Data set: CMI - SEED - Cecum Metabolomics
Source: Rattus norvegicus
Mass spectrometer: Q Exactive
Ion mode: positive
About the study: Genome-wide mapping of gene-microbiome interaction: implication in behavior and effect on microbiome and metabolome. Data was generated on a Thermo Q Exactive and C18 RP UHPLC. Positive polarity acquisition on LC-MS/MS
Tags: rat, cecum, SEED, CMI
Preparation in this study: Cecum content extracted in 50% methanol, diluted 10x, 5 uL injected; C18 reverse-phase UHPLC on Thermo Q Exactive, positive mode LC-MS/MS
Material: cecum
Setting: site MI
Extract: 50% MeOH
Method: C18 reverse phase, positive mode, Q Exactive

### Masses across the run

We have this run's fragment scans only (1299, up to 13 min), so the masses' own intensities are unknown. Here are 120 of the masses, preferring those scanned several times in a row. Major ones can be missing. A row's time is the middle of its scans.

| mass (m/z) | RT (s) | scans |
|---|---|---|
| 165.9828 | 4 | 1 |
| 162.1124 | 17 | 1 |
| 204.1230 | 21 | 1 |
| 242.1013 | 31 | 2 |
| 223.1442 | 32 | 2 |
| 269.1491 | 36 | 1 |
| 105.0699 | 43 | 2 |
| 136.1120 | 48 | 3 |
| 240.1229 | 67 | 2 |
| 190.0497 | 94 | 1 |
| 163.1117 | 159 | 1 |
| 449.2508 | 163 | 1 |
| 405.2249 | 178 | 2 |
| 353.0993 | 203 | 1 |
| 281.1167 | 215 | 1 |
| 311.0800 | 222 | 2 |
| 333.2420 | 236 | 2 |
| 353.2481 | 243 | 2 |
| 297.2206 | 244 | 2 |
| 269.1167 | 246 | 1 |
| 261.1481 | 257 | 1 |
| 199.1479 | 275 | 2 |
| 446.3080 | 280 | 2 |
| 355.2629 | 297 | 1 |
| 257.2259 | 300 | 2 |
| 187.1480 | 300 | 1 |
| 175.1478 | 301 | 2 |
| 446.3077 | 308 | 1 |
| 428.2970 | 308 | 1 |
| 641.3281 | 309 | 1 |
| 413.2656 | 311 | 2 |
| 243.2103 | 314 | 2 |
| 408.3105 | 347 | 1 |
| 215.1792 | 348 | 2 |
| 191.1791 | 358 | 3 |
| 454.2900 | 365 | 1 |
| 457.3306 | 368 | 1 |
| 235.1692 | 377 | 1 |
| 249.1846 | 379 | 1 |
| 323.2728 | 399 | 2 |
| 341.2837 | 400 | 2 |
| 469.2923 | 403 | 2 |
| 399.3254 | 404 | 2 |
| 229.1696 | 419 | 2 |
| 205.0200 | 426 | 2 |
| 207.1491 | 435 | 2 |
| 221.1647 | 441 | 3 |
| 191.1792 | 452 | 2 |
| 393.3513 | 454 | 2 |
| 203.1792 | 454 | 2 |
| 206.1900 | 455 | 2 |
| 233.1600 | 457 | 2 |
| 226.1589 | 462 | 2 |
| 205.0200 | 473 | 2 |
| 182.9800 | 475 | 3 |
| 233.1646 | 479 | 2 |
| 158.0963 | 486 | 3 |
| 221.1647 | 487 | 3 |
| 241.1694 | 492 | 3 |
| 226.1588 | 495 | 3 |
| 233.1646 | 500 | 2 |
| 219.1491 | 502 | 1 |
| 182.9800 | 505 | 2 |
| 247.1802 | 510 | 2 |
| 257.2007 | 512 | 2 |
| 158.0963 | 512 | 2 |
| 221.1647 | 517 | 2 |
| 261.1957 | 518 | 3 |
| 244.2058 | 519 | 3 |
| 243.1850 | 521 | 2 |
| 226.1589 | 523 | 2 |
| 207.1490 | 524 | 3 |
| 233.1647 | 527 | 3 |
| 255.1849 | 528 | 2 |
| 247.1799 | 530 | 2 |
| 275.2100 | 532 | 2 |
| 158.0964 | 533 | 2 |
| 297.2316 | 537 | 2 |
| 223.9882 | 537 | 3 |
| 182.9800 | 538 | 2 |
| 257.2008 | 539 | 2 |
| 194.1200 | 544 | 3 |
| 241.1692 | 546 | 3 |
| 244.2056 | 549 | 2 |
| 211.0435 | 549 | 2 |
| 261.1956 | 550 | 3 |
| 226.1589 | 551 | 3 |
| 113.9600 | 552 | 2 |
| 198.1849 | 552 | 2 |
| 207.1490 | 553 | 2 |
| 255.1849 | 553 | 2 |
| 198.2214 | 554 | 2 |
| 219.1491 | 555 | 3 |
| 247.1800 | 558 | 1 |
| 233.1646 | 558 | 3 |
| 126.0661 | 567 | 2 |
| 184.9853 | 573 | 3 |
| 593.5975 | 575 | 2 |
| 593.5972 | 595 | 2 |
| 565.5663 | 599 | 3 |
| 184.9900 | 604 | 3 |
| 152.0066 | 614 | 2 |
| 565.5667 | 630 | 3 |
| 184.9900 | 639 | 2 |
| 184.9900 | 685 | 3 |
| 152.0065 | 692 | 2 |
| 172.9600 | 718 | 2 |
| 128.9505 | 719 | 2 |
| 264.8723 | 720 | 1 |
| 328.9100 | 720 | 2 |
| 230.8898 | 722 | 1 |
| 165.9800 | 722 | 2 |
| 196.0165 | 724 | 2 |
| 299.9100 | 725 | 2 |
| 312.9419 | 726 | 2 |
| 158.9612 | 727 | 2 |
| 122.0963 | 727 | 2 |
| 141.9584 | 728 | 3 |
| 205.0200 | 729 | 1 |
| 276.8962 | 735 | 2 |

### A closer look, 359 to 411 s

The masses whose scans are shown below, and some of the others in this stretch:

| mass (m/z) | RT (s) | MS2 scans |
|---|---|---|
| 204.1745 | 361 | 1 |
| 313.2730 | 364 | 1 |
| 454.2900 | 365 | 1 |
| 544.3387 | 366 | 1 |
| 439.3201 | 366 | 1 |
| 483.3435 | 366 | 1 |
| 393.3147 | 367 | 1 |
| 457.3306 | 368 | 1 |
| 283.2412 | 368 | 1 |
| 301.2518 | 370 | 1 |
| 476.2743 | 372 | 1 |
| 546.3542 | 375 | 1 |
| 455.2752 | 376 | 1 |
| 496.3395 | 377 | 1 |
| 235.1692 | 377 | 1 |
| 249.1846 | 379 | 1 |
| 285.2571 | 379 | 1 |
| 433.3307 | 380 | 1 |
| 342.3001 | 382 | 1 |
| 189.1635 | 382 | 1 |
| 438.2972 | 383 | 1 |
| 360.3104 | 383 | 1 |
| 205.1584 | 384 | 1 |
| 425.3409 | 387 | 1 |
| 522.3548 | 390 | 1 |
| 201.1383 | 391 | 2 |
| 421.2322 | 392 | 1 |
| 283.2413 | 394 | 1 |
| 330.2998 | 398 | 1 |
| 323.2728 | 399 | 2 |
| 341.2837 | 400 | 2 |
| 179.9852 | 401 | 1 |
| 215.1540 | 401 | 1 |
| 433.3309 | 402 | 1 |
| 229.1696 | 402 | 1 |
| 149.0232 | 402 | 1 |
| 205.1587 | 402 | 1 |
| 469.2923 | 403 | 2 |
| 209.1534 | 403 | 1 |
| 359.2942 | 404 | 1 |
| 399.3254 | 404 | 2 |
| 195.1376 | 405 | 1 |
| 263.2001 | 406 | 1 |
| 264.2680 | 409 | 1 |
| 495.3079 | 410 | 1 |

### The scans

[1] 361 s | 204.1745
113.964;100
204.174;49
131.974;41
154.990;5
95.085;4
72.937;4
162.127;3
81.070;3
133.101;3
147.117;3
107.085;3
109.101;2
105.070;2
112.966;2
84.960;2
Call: Best ion formula, uncertain: C14H22N+. Another ion of the same compound would help confirm this. Much of the strong signal is not assigned to this ion.

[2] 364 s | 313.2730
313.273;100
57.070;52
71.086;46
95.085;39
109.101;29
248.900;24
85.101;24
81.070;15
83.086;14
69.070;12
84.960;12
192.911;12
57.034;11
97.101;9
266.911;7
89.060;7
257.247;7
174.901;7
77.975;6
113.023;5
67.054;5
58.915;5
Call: Composition C19H37O3+; not identified further. May be an in-source fragment.
Peak assignments:
57.034 C3H5O+
57.070 C4H9+
67.054 C5H7+
69.070 C5H9+
71.086 C5H11+
81.070 C6H9+
83.086 C6H11+
85.101 C6H13+
95.085 C7H11+
97.101 C7H13+
109.101 C8H13+
257.247 C16H33O2+ (C3H4O lost)
313.273 precursor

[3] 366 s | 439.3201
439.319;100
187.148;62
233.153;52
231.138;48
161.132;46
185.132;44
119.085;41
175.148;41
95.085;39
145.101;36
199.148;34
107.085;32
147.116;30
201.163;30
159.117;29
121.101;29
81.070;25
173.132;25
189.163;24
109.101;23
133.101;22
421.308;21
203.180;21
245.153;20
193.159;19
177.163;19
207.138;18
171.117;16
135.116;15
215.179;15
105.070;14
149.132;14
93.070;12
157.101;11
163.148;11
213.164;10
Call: Level 3: related to the [M+H-H2O]+ ion of 3-Hydroxy-11-ursen-28,13-olide, CC1CCC23CCC4(C)C5(C)CCC6C(C)(C)C(O)CCC6(C)C5C=CC4(OC2=O)C3C1C, with +O -CH2 (+1.9793 Da). That gives C29H43O3+. The scaffold is a hypothesis.
Peak assignments:
81.070 C6H9+
93.070 C7H9+
95.085 C7H11+
105.070 C8H9+
107.085 C8H11+
109.101 C8H13+
119.085 C9H11+
121.101 C9H13+
133.101 C10H13+
135.116 C10H15+
145.101 C11H13+
147.116 C11H15+
149.132 C11H17+
157.101 C12H13+
159.117 C12H15+
161.132 C12H17+
163.148 C12H19+
171.117 C13H15+
173.132 C13H17+
175.148 C13H19+
177.163 C13H21+
185.132 C14H17+
187.148 C14H19+
189.163 C14H21+
193.159 C13H21O+
199.148 C15H19+
201.163 C15H21+
203.180 C15H23+
213.164 C16H21+
215.179 C16H23+
231.138 C15H19O2+
439.319 precursor

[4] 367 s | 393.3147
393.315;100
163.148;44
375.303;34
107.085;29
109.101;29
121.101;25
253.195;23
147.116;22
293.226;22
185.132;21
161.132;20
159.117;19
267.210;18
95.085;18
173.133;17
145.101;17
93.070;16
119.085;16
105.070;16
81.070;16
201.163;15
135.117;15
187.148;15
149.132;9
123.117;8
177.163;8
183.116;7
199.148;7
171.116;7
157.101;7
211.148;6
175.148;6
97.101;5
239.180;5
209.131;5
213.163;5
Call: Composition C28H41O+; not identified further.
Peak assignments:
81.070 C6H9+
93.070 C7H9+
95.085 C7H11+
97.101 C7H13+
105.070 C8H9+
107.085 C8H11+
109.101 C8H13+
119.085 C9H11+
121.101 C9H13+
123.117 C9H15+
135.117 C10H15+
145.101 C11H13+
147.116 C11H15+
149.132 C11H17+
157.101 C12H13+
159.117 C12H15+
161.132 C12H17+
163.148 C12H19+
171.116 C13H15+
173.133 C13H17+
175.148 C13H19+
177.163 C13H21+
183.116 C14H15+
185.132 C14H17+
187.148 C14H19+
199.148 C15H19+
201.163 C15H21+
209.131 C16H17+
211.148 C16H19+
213.163 C16H21+
253.195 C19H25+
267.210 C20H27+
293.226 C22H29+
375.303 C28H39+ (H2O lost)
393.315 precursor

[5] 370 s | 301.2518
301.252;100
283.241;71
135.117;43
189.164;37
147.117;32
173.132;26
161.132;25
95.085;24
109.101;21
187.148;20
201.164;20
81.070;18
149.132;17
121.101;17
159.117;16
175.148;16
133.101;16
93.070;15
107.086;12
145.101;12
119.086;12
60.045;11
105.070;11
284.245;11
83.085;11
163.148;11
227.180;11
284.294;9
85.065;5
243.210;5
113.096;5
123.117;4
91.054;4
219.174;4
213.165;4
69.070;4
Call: Composition C21H33O+; not identified further.
Peak assignments:
69.070 C5H9+
81.070 C6H9+
83.085 C6H11+
85.065 C5H9O+
91.054 C7H7+
93.070 C7H9+
95.085 C7H11+
105.070 C8H9+
107.086 C8H11+
109.101 C8H13+
113.096 C7H13O+
119.086 C9H11+
121.101 C9H13+
123.117 C9H15+
133.101 C10H13+
135.117 C10H15+
145.101 C11H13+
147.117 C11H15+
149.132 C11H17+
159.117 C12H15+
161.132 C12H17+
163.148 C12H19+
173.132 C13H17+
175.148 C13H19+
187.148 C14H19+
189.164 C14H21+
201.164 C15H21+
219.174 C15H23O+ (C6H10 lost)
227.180 C17H23+ (C4H10O lost)
243.210 C18H27+ (C3H6O lost)
283.241 C21H31+ (H2O lost)
301.252 precursor

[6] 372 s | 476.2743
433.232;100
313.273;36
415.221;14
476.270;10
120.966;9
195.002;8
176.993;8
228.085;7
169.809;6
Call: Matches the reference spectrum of LPE 16:0: C21H44NO7P, ion [M+Na]+.
Peak assignments:
176.993 C3H7NaO5P+
195.002 C3H9NaO6P+
313.273 C19H37O3+
415.221 C19H37NaO6P+ (C2H7NO lost)
433.232 C19H39NaO7P+ (C2H5N lost)
476.270 precursor

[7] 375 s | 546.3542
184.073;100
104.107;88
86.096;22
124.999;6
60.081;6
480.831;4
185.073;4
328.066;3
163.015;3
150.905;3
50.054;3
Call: [M+H]+ of LPC 20:3, C28H52NO7P (rule-based lipid annotation). Double-bond position and branching are not determined.
Peak assignments:
60.081 C3H10N+
86.096 C5H12N+
104.107 C5H14NO+
124.999 C2H6O4P+
184.073 C5H15NO4P+

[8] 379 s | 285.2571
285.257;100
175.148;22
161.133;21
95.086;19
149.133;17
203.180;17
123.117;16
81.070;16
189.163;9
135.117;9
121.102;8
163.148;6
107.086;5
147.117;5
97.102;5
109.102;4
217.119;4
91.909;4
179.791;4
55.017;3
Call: Composition C21H33+; not identified further.
Candidates, with the chance of each:
pregnanediol, CC(O)C1CCC2C3CCC4CC(O)CCC4(C)C3CCC12C as [M+H-2H2O]+, p=46%
5alpha-pregnene-3beta-ol, C=CC1CCC2C3CCC4CC(O)CCC4(C)C3CCC12C as [M+H-H2O]+, p=4%
none of these, p=50%
Peak assignments:
81.070 C6H9+
95.086 C7H11+
97.102 C7H13+
107.086 C8H11+
109.102 C8H13+
121.102 C9H13+
123.117 C9H15+
135.117 C10H15+
147.117 C11H15+
149.133 C11H17+
161.133 C12H17+
163.148 C12H19+
175.148 C13H19+
189.163 C14H21+ (C7H12 lost)
285.257 precursor

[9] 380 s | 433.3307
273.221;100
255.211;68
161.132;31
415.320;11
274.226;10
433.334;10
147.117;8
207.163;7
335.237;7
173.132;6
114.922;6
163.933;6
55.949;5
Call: Composition C27H45O4+; not identified further.
Peak assignments:
147.117 C11H15+
161.132 C12H17+
173.132 C13H17+
255.211 C19H27+
273.221 C19H29O+
335.237 C24H31O+
415.320 C27H43O3+ (H2O lost)
433.334 precursor

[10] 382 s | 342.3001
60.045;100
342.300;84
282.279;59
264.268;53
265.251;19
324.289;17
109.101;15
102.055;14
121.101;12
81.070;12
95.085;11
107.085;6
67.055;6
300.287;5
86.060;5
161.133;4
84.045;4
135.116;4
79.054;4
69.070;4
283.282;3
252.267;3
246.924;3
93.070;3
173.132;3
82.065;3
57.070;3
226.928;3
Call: Composition C20H40NO3+; not identified further.
Peak assignments:
60.045 C2H6NO+
67.055 C5H7+
81.070 C6H9+
86.060 C4H8NO+
95.085 C7H11+
102.055 C4H8NO2+
107.085 C8H11+
109.101 C8H13+
121.101 C9H13+
161.133 C12H17+
264.268 C18H34N+ (C2H6O3 lost)
282.279 C18H36NO+ (C2H4O2 lost)
324.289 C20H38NO2+ (H2O lost)
342.300 precursor

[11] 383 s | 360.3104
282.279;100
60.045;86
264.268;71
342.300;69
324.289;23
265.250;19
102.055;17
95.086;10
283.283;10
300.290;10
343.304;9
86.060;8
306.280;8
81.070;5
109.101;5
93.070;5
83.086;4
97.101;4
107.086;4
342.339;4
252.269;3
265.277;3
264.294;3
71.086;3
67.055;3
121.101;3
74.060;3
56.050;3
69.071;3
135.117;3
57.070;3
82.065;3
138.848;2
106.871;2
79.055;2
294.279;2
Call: Lipid Cer 20:0;O3 (C20H41NO4, [M+H]+), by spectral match.
Peak assignments:
56.050 C3H6N+
57.070 C4H9+
60.045 C2H6NO+
67.055 C5H7+
69.071 C5H9+
71.086 C5H11+
79.055 C6H7+
81.070 C6H9+
82.065 C5H8N+
83.086 C6H11+
86.060 C4H8NO+
93.070 C7H9+
95.086 C7H11+
97.101 C7H13+
102.055 C4H8NO2+
107.086 C8H11+
109.101 C8H13+
121.101 C9H13+
135.117 C10H15+
252.269 C17H34N+
264.268 C18H34N+
282.279 C18H36NO+ (C2H6O3 lost)
294.279 C19H36NO+
300.290 C18H38NO2+ (C2H4O2 lost)
324.289 C20H38NO2+ (2 H2O lost)
342.300 C20H40NO3+ (H2O lost)

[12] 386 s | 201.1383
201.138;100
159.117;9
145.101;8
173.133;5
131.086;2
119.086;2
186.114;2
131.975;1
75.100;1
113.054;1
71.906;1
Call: Ion C13H17N2+, likely [M+H]+ of C13H16N2; structure open.
Peak assignments:
119.086 C9H11+ (C4H6N2 lost)
131.086 C10H11+ (C3H6N2 lost)
145.101 C11H13+ (C2H4N2 lost)
159.117 C12H15+ (CH2N2 lost)
186.114 C12H14N2+•
201.138 precursor

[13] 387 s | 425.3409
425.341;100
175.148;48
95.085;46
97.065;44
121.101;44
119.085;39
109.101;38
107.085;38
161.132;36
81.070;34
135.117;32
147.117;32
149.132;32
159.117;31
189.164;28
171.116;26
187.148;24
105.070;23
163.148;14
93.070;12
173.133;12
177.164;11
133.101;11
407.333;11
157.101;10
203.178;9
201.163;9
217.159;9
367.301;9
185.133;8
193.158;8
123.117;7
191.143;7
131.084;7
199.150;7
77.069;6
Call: Composition C29H45O2+; not identified further.
Peak assignments:
81.070 C6H9+
93.070 C7H9+
95.085 C7H11+
97.065 C6H9O+
105.070 C8H9+
107.085 C8H11+
109.101 C8H13+
119.085 C9H11+
121.101 C9H13+
123.117 C9H15+
133.101 C10H13+
135.117 C10H15+
147.117 C11H15+
149.132 C11H17+
157.101 C12H13+
159.117 C12H15+
161.132 C12H17+
163.148 C12H19+
171.116 C13H15+
173.133 C13H17+
175.148 C13H19+
177.164 C13H21+
185.133 C14H17+
187.148 C14H19+
189.164 C14H21+
191.143 C13H19O+
193.158 C13H21O+
201.163 C15H21+
217.159 C15H21O+
367.301 C26H39O+ (C3H6O lost)
425.341 precursor

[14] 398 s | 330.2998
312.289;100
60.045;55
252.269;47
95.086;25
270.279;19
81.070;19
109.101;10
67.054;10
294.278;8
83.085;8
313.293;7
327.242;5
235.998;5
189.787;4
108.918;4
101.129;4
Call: Ion C19H40NO3+, likely [M+H]+ of C19H39NO3; structure open.
Peak assignments:
60.045 C2H6NO+
67.054 C5H7+
81.070 C6H9+
83.085 C6H11+
95.086 C7H11+
109.101 C8H13+
252.269 C17H34N+ (C2H6O3 lost)
270.279 C17H36NO+ (C2H4O2 lost)
294.278 C19H36NO+ (2 H2O lost)
312.289 C19H38NO2+ (H2O lost)

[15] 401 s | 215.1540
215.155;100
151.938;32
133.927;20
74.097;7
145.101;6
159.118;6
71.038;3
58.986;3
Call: Likely inorganic or metal-containing ion. This scan alone may not settle the call.

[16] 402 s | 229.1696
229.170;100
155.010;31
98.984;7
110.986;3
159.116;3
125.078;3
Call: Best ion formula, uncertain: C15H21N2+.

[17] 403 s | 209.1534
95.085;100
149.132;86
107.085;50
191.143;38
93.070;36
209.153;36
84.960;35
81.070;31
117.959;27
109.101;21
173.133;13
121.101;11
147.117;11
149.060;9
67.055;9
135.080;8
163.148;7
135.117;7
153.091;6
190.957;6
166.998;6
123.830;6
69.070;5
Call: Composition C13H21O2+; not identified further.
Peak assignments:
67.055 C5H7+
69.070 C5H9+
81.070 C6H9+
93.070 C7H9+
95.085 C7H11+
107.085 C8H11+
109.101 C8H13+
121.101 C9H13+ (C4H8O2 lost)
135.080 C9H11O+ (C4H10O lost)
135.117 C10H15+ (C3H6O2 lost)
147.117 C11H15+ (C2H6O2 lost)
149.132 C11H17+ (C2H4O2 lost)
153.091 C9H13O2+ (C4H8 lost)
163.148 C12H19+ (CH2O2 lost)
173.133 C13H17+ (2 H2O lost)
191.143 C13H19O+ (H2O lost)
209.153 precursor

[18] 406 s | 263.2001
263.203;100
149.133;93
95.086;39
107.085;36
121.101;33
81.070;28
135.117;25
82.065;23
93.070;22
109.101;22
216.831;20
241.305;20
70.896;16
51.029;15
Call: Low-mass fragments fit 149.133 C11H17+, 135.117 C10H15+, 121.101 C9H13+, 109.101 C8H13+, 107.085 C8H11+, 95.086 C7H11+, 93.070 C7H9+, 81.070 C6H9+.

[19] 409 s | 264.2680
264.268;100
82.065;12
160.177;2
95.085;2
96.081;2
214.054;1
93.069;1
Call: Composition C18H34N+; not identified further.
Peak assignments:
82.065 C5H8N+
93.069 C7H9+
95.085 C7H11+
96.081 C6H10N+
264.268 precursor

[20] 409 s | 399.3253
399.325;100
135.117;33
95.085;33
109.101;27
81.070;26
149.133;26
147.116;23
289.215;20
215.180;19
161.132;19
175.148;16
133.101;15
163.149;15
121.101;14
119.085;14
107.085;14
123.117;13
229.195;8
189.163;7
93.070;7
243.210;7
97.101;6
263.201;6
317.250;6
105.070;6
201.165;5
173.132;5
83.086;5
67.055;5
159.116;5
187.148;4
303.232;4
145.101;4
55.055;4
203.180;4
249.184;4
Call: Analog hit: ChenoDeoxyCholic acid | CC(CCC(=O)O)C1CCC2C3C(O)CC4CC(O)CCC4(C)C3CCC12C | [M+H-2H2O]+ | delta +42.0470 | +C3H6. That gives C27H43O2+. The link is tentative.
Peak assignments:
55.055 C4H7+
67.055 C5H7+
81.070 C6H9+
83.086 C6H11+
93.070 C7H9+
95.085 C7H11+
97.101 C7H13+
105.070 C8H9+
107.085 C8H11+
109.101 C8H13+
119.085 C9H11+
121.101 C9H13+
123.117 C9H15+
133.101 C10H13+
135.117 C10H15+
145.101 C11H13+
147.116 C11H15+
149.133 C11H17+
159.116 C12H15+
161.132 C12H17+
163.149 C12H19+
173.132 C13H17+
175.148 C13H19+
187.148 C14H19+
189.163 C14H21+
203.180 C15H23+
215.180 C16H23+
229.195 C17H25+
243.210 C18H27+
249.184 C16H25O2+
263.201 C17H27O2+
289.215 C19H29O2+
303.232 C20H31O2+ (C7H12 lost)
399.325 precursor

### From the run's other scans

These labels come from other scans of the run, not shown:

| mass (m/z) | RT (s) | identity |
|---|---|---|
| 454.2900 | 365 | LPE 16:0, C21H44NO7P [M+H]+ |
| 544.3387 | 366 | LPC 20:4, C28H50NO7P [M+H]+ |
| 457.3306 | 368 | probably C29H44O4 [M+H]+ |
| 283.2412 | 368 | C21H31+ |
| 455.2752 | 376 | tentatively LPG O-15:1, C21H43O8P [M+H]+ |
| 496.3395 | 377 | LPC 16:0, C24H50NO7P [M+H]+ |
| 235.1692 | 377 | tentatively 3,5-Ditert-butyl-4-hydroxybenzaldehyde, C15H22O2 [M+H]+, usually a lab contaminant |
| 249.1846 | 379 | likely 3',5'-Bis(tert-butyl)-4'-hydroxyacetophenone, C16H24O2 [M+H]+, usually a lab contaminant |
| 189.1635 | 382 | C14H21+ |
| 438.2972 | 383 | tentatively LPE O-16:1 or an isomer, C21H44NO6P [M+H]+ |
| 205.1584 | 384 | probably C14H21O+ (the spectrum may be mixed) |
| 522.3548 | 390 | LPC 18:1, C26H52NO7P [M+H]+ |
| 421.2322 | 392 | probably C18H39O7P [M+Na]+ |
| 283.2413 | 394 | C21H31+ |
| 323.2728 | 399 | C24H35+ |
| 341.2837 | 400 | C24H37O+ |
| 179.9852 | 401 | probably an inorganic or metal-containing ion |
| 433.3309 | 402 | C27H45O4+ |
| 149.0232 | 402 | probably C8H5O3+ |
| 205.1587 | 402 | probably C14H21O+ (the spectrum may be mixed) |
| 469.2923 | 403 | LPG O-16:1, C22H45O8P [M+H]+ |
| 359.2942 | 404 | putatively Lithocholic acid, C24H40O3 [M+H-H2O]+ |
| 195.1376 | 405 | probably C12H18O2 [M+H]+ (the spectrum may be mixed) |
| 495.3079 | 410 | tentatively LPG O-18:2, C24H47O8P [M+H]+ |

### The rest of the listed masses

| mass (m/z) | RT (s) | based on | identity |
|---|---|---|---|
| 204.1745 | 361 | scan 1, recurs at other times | tentatively C14H22N+ (the spectrum may be mixed) (perhaps background, or a peak's tail) |
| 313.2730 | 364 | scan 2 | C19H37O3+ |
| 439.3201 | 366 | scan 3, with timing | probably [M+H-H2O]+ of the molecule that gives 457.3306 (C29H44O4) |
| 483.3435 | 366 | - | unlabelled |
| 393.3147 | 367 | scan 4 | C28H41O+ |
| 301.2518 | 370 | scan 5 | C21H33O+ |
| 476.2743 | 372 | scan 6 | putatively LPE 16:0, C21H44NO7P [M+Na]+ |
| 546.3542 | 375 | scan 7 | LPC 20:3, C28H52NO7P [M+H]+ |
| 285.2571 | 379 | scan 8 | C21H33+ |
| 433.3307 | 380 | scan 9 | C27H45O4+ |
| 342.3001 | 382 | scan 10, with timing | probably [M+H-H2O]+ of the molecule that gives 360.3104 (putatively Cer 20:0;O3) |
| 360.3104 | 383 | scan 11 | putatively Cer 20:0;O3, C20H41NO4 [M+H]+ |
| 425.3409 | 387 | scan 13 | C29H45O2+ |
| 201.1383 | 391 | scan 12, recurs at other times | probably C13H16N2 [M+H]+ (perhaps background, or a peak's tail) |
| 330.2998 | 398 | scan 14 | probably C19H39NO3 [M+H]+ |
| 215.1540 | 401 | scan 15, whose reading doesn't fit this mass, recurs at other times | unlabelled (perhaps background, or a peak's tail) |
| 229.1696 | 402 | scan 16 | tentatively C15H21N2+ |
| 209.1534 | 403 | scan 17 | C13H21O2+ |
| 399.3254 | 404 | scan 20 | C27H43O2+ |
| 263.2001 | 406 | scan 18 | unlabelled |
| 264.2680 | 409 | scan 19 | C18H34N+ |

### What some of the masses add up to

- At 368 s, 2 masses probably come from one molecule, C29H44O4: 457.3306 [M+H]+ and 439.3201 [M+H-H2O]+.
- At 383 s, 2 masses probably come from one molecule, putatively Cer 20:0;O3 (C20H41NO4): 360.3104 [M+H]+ and 342.3001 [M+H-H2O]+.